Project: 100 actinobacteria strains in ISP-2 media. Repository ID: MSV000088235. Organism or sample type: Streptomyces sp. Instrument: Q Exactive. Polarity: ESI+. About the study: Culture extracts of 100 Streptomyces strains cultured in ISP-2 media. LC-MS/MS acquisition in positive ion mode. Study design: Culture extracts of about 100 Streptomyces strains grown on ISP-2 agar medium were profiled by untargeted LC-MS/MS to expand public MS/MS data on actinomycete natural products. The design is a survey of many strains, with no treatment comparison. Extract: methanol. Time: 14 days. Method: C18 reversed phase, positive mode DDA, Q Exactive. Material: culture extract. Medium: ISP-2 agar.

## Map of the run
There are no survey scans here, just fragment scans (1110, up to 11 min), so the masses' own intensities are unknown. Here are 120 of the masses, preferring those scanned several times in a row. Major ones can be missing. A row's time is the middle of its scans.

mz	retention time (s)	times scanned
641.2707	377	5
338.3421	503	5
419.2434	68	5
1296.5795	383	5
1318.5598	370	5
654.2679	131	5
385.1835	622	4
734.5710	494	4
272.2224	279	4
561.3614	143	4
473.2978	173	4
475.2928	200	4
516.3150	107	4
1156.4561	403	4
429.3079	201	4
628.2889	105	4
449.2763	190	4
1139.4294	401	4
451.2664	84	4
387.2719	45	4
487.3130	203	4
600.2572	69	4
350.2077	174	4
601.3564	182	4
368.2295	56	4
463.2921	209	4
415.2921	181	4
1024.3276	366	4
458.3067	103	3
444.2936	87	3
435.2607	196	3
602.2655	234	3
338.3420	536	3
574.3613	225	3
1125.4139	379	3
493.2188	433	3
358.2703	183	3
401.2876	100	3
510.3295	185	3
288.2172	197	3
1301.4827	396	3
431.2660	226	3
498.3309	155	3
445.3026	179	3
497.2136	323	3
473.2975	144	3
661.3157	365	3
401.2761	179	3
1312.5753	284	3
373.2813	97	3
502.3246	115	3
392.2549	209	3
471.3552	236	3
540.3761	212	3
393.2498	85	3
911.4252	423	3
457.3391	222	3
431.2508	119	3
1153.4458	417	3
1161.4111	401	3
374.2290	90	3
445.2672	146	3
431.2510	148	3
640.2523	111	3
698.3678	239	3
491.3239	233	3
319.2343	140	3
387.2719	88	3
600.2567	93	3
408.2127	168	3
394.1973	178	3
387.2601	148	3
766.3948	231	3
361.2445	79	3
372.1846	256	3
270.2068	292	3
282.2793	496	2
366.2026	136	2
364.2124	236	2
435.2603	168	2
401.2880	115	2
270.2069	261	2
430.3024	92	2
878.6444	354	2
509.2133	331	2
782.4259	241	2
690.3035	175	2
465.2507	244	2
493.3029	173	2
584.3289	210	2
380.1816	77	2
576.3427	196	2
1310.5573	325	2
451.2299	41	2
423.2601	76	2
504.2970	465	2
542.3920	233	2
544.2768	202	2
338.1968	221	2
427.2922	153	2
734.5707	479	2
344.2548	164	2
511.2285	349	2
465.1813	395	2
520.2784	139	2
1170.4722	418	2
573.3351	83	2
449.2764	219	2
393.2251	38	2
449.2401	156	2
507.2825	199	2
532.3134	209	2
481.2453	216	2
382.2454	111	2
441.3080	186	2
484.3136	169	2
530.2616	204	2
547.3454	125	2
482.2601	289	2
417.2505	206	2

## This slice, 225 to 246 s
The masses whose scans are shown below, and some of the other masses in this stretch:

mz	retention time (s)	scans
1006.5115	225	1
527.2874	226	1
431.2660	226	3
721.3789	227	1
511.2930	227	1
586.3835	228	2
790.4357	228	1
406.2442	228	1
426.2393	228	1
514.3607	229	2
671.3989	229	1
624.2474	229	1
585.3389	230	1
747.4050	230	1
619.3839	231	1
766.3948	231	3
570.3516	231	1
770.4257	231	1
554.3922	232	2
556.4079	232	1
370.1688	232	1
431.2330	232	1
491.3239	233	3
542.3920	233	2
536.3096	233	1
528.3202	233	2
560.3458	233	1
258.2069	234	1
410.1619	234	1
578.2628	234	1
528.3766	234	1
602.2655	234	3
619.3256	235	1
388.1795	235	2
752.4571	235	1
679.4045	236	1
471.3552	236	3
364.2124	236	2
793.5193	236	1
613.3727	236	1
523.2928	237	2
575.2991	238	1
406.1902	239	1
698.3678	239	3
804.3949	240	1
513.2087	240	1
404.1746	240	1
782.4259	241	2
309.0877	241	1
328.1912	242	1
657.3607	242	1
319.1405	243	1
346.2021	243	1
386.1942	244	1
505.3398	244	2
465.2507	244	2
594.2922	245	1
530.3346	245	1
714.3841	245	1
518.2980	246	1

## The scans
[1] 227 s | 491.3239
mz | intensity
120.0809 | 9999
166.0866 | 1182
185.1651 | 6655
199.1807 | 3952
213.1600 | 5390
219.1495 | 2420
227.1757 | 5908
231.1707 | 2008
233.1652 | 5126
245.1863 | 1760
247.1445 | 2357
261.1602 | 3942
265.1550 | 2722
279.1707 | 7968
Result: Tentatively CC(C)CC(N)C(=O)NC(CC(C)C)C(=O)NC(C(=O)NC(Cc1ccccc1)C(=O)O)C(C)C or a related isomer (C26H42N4O5, [M+H]+). Class: Polypeptides.

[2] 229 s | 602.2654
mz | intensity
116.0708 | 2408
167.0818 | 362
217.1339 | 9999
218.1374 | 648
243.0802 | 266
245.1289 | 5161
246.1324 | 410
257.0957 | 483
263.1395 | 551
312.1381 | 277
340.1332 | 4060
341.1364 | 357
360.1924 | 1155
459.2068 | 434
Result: Likely formula C29H39N5O7S ([M+H]+, ion C29H40N5O7S+).
Candidates for C29H39N5O7S [M+H]+, with the chance of each: CSCCC(NC(=O)C1CCC(=O)N1)C(=O)N1CCCC1C(=O)NC(Cc1ccccc1)C(=O)N1CCCC1C(=O)O (in silico): 0.22; not listed: 0.78

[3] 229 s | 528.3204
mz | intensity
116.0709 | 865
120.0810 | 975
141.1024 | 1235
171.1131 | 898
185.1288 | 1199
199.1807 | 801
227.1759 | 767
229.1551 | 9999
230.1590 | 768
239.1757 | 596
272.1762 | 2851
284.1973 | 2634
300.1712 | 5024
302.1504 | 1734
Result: By mass alone: 171.1131 C8H15N2O2+, 141.1024 C7H13N2O+, 120.0810 C8H10N+, 116.0709 C5H10NO2+. No confident formula. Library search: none.

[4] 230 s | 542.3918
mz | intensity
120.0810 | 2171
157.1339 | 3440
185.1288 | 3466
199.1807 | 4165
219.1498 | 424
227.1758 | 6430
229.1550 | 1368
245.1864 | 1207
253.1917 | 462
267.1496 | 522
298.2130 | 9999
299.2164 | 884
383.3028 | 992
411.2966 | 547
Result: Likely formula C27H51N5O6 ([M+H]+, ion C27H52N5O6+). Class: Carboxylic acids and derivatives.

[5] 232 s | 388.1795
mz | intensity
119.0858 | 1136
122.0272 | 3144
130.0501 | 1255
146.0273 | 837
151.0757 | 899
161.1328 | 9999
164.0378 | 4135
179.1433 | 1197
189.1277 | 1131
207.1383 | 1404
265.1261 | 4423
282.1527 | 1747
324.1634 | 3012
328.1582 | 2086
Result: Likely formula C18H29NO6S ([M+H]+, ion C18H30NO6S+). Class: Carboxylic acids and derivatives.

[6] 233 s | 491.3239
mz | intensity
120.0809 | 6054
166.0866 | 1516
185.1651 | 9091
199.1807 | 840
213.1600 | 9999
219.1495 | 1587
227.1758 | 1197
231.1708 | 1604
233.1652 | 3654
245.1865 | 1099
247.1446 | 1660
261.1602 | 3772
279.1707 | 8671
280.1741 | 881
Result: Fragment formulas: 279.1707 C15H23N2O3+, 213.1600 C11H21N2O2+, 185.1651 C10H21N2O+. Tentatively CC(C)CC(N)C(=O)NC(CC(C)C)C(=O)NC(C(=O)NC(Cc1ccccc1)C(=O)O)C(C)C or a related isomer (C26H42N4O5, [M+H]+). Class: Polypeptides.

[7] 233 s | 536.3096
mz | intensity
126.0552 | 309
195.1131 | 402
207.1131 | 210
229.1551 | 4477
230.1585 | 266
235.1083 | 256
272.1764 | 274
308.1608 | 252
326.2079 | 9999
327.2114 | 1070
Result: Assigned ions: 326.2079 C16H28N3O4+, 229.1551 C11H21N2O3+, 195.1131 C10H15N2O2+. Likely formula C26H41N5O7 ([M+H]+, ion C26H42N5O7+). Class: Polypeptides.
Candidates for C26H41N5O7 [M+H]+, with the chance of each: CCC(C)C(NC(=O)C1CCCN1C(=O)C1CCCN1C(=O)C(NC(=O)C1CCC(=O)N1)C(C)C)C(=O)O (in silico): 0.10; CC(C)CC(NC(=O)C1CCCN1C(=O)C1CCCN1C(=O)C(NC(=O)C1CCC(=O)N1)C(C)C)C(=O)O (in silico): 0.06; not listed: 0.84

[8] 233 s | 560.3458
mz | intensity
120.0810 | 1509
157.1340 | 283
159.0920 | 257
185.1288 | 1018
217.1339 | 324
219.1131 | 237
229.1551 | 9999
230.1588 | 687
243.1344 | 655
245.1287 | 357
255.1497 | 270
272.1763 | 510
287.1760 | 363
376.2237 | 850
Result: Peaks explained: 229.1551 C11H21N2O3+, 185.1288 C9H17N2O2+, 120.0810 C8H10N+. Likely formula C29H45N5O6 ([M+H]+, ion C29H46N5O6+). Class: Polypeptides.

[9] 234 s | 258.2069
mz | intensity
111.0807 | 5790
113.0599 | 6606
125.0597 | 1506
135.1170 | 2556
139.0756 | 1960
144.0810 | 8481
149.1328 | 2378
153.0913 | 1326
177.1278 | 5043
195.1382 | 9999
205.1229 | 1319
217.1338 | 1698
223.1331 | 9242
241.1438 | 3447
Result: The ion is C14H28NO3+.

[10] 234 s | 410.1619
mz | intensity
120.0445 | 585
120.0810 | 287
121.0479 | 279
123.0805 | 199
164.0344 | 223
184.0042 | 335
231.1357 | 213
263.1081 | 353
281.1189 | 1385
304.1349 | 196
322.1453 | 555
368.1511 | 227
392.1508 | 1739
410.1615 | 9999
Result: Appears at about the same time as scan 5, and the two masses fit one molecule, C18H29NO6S, as [M+H]+ there and [M+Na]+ here. That would make the ion C18H29NNaO6S+.

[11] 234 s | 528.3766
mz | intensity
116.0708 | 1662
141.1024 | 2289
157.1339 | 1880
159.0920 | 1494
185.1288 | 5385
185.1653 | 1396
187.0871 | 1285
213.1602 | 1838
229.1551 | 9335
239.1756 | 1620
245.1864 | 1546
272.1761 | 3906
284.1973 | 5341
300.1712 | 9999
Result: Ion formula probably C26H50N5O6+.

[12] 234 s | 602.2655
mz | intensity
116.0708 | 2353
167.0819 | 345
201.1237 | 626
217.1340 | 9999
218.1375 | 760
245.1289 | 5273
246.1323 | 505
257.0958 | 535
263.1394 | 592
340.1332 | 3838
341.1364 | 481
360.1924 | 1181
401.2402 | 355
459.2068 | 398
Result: Likely formula C29H39N5O7S ([M+H]+, ion C29H40N5O7S+).
Candidates for C29H39N5O7S [M+H]+, with the chance of each: CSCCC(NC(=O)C1CCC(=O)N1)C(=O)N1CCCC1C(=O)NC(Cc1ccccc1)C(=O)N1CCCC1C(=O)O (in silico): 0.22; not listed: 0.78

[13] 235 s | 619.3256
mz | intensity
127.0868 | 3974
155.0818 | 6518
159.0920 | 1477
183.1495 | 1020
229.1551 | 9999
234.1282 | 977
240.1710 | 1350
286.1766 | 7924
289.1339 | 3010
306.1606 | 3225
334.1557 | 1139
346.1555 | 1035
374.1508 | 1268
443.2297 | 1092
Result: Fragment formulas: 306.1606 C19H20N3O+, 289.1339 C19H17N2O+, 286.1766 C13H24N3O4+, 229.1551 C11H21N2O3+, 155.0818 C7H11N2O2+, 127.0868 C6H11N2O+. Likely formula C33H42N6O6 ([M+H]+, ion C33H43N6O6+). Class: Polypeptides.

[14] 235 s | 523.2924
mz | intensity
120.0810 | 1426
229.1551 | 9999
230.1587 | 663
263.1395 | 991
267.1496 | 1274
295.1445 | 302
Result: Likely formula C29H38N4O5 ([M+H]+, ion C29H39N4O5+).
Candidates for C29H38N4O5 [M+H]+, with the chance of each: CCC(C)C(NC(=O)C1CCCN1C(=O)C(Cc1ccccc1)NC(=O)C(N)Cc1ccccc1)C(=O)O (in silico): 0.07; CC(C)CC(NC(=O)C1CCCN1C(=O)C(Cc1ccccc1)NC(=O)C(N)Cc1ccccc1)C(=O)O (in silico): 0.06; not listed: 0.87

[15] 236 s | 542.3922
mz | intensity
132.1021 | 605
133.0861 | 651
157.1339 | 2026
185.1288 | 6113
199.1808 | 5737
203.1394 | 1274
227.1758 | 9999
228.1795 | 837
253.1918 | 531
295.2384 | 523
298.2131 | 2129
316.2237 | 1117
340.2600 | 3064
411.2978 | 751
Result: Assigned ions: 340.2600 C18H34N3O3+, 298.2131 C15H28N3O3+, 227.1758 C12H23N2O2+, 199.1808 C11H23N2O+, 185.1288 C9H17N2O2+, 157.1339 C8H17N2O+. Likely formula C27H51N5O6 ([M+H]+, ion C27H52N5O6+). Class: Carboxylic acids and derivatives.

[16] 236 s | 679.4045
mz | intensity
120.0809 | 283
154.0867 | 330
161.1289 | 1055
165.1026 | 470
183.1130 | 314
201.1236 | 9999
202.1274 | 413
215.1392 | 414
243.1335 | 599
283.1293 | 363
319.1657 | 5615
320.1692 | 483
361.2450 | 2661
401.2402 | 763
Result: Fragments: 361.2450 C16H33N4O5+, 319.1657 C17H23N2O4+, 201.1236 C9H17N2O3+, 161.1289 C7H17N2O2+. Likely formula C33H54N6O9 ([M+H]+, ion C33H55N6O9+). Class: Benzene and substituted derivatives.
Candidates for C33H54N6O9 [M+H]+, with the chance of each: CC(=O)N(O)CCCCCNC(=O)CCC(=O)N(O)CCCCCNC(=O)CCC(=O)N(O)CCCCCNC(=O)Cc1ccccc1: 0.23; CC(=O)NCCCCCN(O)C(=O)CCC(=O)NCCCCCN(O)C(=O)CCC(=O)NCCCCCN(O)C(=O)Cc1ccccc1 (in silico): 0.03; not listed: 0.74

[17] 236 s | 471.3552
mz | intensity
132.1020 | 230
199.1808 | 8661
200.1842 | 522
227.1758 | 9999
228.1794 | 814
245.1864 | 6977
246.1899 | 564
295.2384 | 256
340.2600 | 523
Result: Fragment formulas: 340.2600 C18H34N3O3+, 245.1864 C12H25N2O3+, 227.1758 C12H23N2O2+, 199.1808 C11H23N2O+. Likely formula C24H46N4O5 ([M+H]+, ion C24H47N4O5+).

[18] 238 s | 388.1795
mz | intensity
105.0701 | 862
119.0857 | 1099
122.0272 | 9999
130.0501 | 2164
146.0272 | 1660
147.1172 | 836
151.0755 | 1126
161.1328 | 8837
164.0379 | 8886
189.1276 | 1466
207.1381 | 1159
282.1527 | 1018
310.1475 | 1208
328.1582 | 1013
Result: Likely formula C18H29NO6S ([M+H]+, ion C18H30NO6S+). Class: Carboxylic acids and derivatives.

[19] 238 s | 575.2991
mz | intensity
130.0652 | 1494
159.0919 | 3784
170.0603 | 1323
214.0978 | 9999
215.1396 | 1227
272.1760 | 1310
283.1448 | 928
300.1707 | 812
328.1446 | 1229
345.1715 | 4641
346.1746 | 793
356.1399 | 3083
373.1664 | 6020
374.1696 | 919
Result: Assigned ions: 373.1664 C22H21N4O2+, 356.1399 C22H18N3O2+, 345.1715 C21H21N4O+, 214.0978 C12H12N3O+, 159.0919 C10H11N2+, 130.0652 C9H8N+. Likely formula C31H38N6O5 ([M+H]+, ion C31H39N6O5+). Class: Polypeptides.

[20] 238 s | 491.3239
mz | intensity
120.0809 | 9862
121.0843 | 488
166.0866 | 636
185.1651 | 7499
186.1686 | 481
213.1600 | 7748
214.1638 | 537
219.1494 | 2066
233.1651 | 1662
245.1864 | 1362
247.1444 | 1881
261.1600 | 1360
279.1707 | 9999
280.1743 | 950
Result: Tentatively CC(C)CC(N)C(=O)NC(CC(C)C)C(=O)NC(C(=O)NC(Cc1ccccc1)C(=O)O)C(C)C or a related isomer (C26H42N4O5, [M+H]+). Class: Polypeptides.

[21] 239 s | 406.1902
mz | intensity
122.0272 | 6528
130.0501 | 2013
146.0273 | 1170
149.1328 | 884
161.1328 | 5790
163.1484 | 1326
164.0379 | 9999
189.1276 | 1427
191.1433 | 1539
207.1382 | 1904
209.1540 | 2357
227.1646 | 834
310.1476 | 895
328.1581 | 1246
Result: Likely formula C18H31NO7S ([M+H]+, ion C18H32NO7S+). Class: Carboxylic acids and derivatives.

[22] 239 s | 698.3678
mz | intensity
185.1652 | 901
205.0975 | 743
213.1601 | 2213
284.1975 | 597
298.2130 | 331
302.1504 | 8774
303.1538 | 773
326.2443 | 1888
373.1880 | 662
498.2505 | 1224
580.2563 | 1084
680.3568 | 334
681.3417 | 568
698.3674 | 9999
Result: No confident formula. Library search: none.

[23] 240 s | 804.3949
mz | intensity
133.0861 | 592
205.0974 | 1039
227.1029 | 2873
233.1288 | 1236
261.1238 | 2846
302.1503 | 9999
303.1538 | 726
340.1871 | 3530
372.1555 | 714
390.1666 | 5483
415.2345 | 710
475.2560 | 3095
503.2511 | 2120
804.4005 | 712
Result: By mass alone: 133.0861 C6H13O3+. No confident formula. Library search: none.

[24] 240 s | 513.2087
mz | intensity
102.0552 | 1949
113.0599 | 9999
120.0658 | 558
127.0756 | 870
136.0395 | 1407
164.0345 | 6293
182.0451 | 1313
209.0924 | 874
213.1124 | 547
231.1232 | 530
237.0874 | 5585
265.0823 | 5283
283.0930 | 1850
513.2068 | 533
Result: By mass alone: 127.0756 C7H11O2+, 120.0658 C4H10NO3+, 113.0599 C6H9O2+, 102.0552 C4H8NO2+. Ranked ion formulas (unconfirmed): C23H33N2O11+, score 0.70. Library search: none.

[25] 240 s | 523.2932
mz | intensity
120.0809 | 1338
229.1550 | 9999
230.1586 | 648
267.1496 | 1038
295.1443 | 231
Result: The ion is C29H39N4O5+.

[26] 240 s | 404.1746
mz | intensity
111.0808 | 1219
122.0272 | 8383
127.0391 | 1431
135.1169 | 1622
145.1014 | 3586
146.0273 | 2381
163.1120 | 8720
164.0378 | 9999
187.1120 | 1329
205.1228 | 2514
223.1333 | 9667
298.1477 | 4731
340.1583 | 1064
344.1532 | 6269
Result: Assigned product ions: 223.1333 C13H19O3+, 164.0378 C5H10NO3S+, 163.1120 C11H15O+, 122.0272 C3H8NO2S+. Likely formula C18H29NO7S ([M+H]+, ion C18H30NO7S+). Class: Carboxylic acids and derivatives.

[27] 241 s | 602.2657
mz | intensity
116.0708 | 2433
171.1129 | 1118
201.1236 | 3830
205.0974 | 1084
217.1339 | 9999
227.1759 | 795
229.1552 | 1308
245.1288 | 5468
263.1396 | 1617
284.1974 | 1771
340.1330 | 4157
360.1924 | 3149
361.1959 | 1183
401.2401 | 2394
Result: Likely formula C29H39N5O7S ([M+H]+, ion C29H40N5O7S+). A better scan would help confirm this.
Candidates for C29H39N5O7S [M+H]+, with the chance of each: CSCCC(NC(=O)C1CCC(=O)N1)C(=O)N1CCCC1C(=O)NC(Cc1ccccc1)C(=O)N1CCCC1C(=O)O (in silico): 0.20; not listed: 0.80

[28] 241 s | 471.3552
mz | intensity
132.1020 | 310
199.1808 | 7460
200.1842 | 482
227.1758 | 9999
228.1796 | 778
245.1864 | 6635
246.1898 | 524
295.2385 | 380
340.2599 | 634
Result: Likely formula C24H46N4O5 ([M+H]+, ion C24H47N4O5+).

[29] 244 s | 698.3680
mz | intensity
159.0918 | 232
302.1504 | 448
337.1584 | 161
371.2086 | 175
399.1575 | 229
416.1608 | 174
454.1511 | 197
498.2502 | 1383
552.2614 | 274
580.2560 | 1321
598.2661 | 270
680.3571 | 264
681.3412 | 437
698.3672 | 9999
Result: Precursor loses NH3 to 681.3412, H2O to 680.3571. By mass alone: 159.0918 C10H11N2+. Ranked ion formulas (unconfirmed): C35H49FN7O7+, score 0.85. Top candidate: [M+H]+ of C35H48FN7O7. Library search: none.

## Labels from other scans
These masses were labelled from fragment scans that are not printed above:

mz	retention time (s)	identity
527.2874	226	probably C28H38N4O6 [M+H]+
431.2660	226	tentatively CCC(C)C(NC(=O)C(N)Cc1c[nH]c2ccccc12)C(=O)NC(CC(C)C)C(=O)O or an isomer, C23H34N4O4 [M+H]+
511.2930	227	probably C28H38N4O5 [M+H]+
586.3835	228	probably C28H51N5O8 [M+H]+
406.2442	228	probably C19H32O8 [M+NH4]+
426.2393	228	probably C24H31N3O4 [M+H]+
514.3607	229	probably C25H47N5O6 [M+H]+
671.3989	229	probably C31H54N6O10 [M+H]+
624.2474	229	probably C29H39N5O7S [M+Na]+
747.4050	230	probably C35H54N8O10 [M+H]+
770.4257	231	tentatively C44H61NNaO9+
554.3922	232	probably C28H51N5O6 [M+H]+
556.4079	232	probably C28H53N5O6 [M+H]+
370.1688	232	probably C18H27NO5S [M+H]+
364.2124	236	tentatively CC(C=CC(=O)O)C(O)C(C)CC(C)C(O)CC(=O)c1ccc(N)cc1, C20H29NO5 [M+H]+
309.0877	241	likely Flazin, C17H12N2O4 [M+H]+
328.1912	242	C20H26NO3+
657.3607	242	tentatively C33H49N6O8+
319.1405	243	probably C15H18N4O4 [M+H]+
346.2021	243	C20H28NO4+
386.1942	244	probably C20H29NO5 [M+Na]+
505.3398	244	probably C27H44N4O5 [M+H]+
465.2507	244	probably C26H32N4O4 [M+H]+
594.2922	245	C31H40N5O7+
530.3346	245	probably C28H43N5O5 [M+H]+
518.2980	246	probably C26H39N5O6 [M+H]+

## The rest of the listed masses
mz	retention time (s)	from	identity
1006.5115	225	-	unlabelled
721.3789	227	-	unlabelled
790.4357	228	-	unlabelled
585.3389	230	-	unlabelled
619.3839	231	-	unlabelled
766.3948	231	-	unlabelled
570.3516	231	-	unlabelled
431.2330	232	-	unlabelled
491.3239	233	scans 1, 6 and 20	tentatively CC(C)CC(N)C(=O)NC(CC(C)C)C(=O)NC(C(=O)NC(Cc1ccccc1)C(=O)O)C(C)C or an isomer, C26H42N4O5 [M+H]+
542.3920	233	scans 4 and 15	probably C27H51N5O6 [M+H]+
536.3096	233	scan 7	probably C26H41N5O7 [M+H]+
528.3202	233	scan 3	unlabelled
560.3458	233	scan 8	probably C29H45N5O6 [M+H]+
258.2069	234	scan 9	C14H28NO3+
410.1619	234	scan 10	probably C18H29NO6S [M+Na]+
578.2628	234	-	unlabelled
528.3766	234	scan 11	tentatively C26H50N5O6+
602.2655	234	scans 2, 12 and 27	probably C29H39N5O7S [M+H]+
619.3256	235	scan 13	probably C33H42N6O6 [M+H]+
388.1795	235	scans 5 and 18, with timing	probably [M+H]+ of the molecule that gives 410.1619 (C18H29NO6S)
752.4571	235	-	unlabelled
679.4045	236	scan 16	probably C33H54N6O9 [M+H]+
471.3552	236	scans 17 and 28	probably C24H46N4O5 [M+H]+
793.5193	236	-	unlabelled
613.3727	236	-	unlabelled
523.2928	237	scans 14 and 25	probably C29H38N4O5 [M+H]+
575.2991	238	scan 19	probably C31H38N6O5 [M+H]+
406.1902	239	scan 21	probably C18H31NO7S [M+H]+
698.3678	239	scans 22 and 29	unlabelled
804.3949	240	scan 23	unlabelled
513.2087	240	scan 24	unlabelled
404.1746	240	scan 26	probably C18H29NO7S [M+H]+
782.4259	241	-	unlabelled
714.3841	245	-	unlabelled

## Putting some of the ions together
- At 234 s, 2 masses probably come from one molecule, C18H29NO6S: 410.1619 [M+Na]+ and 388.1795 [M+H]+.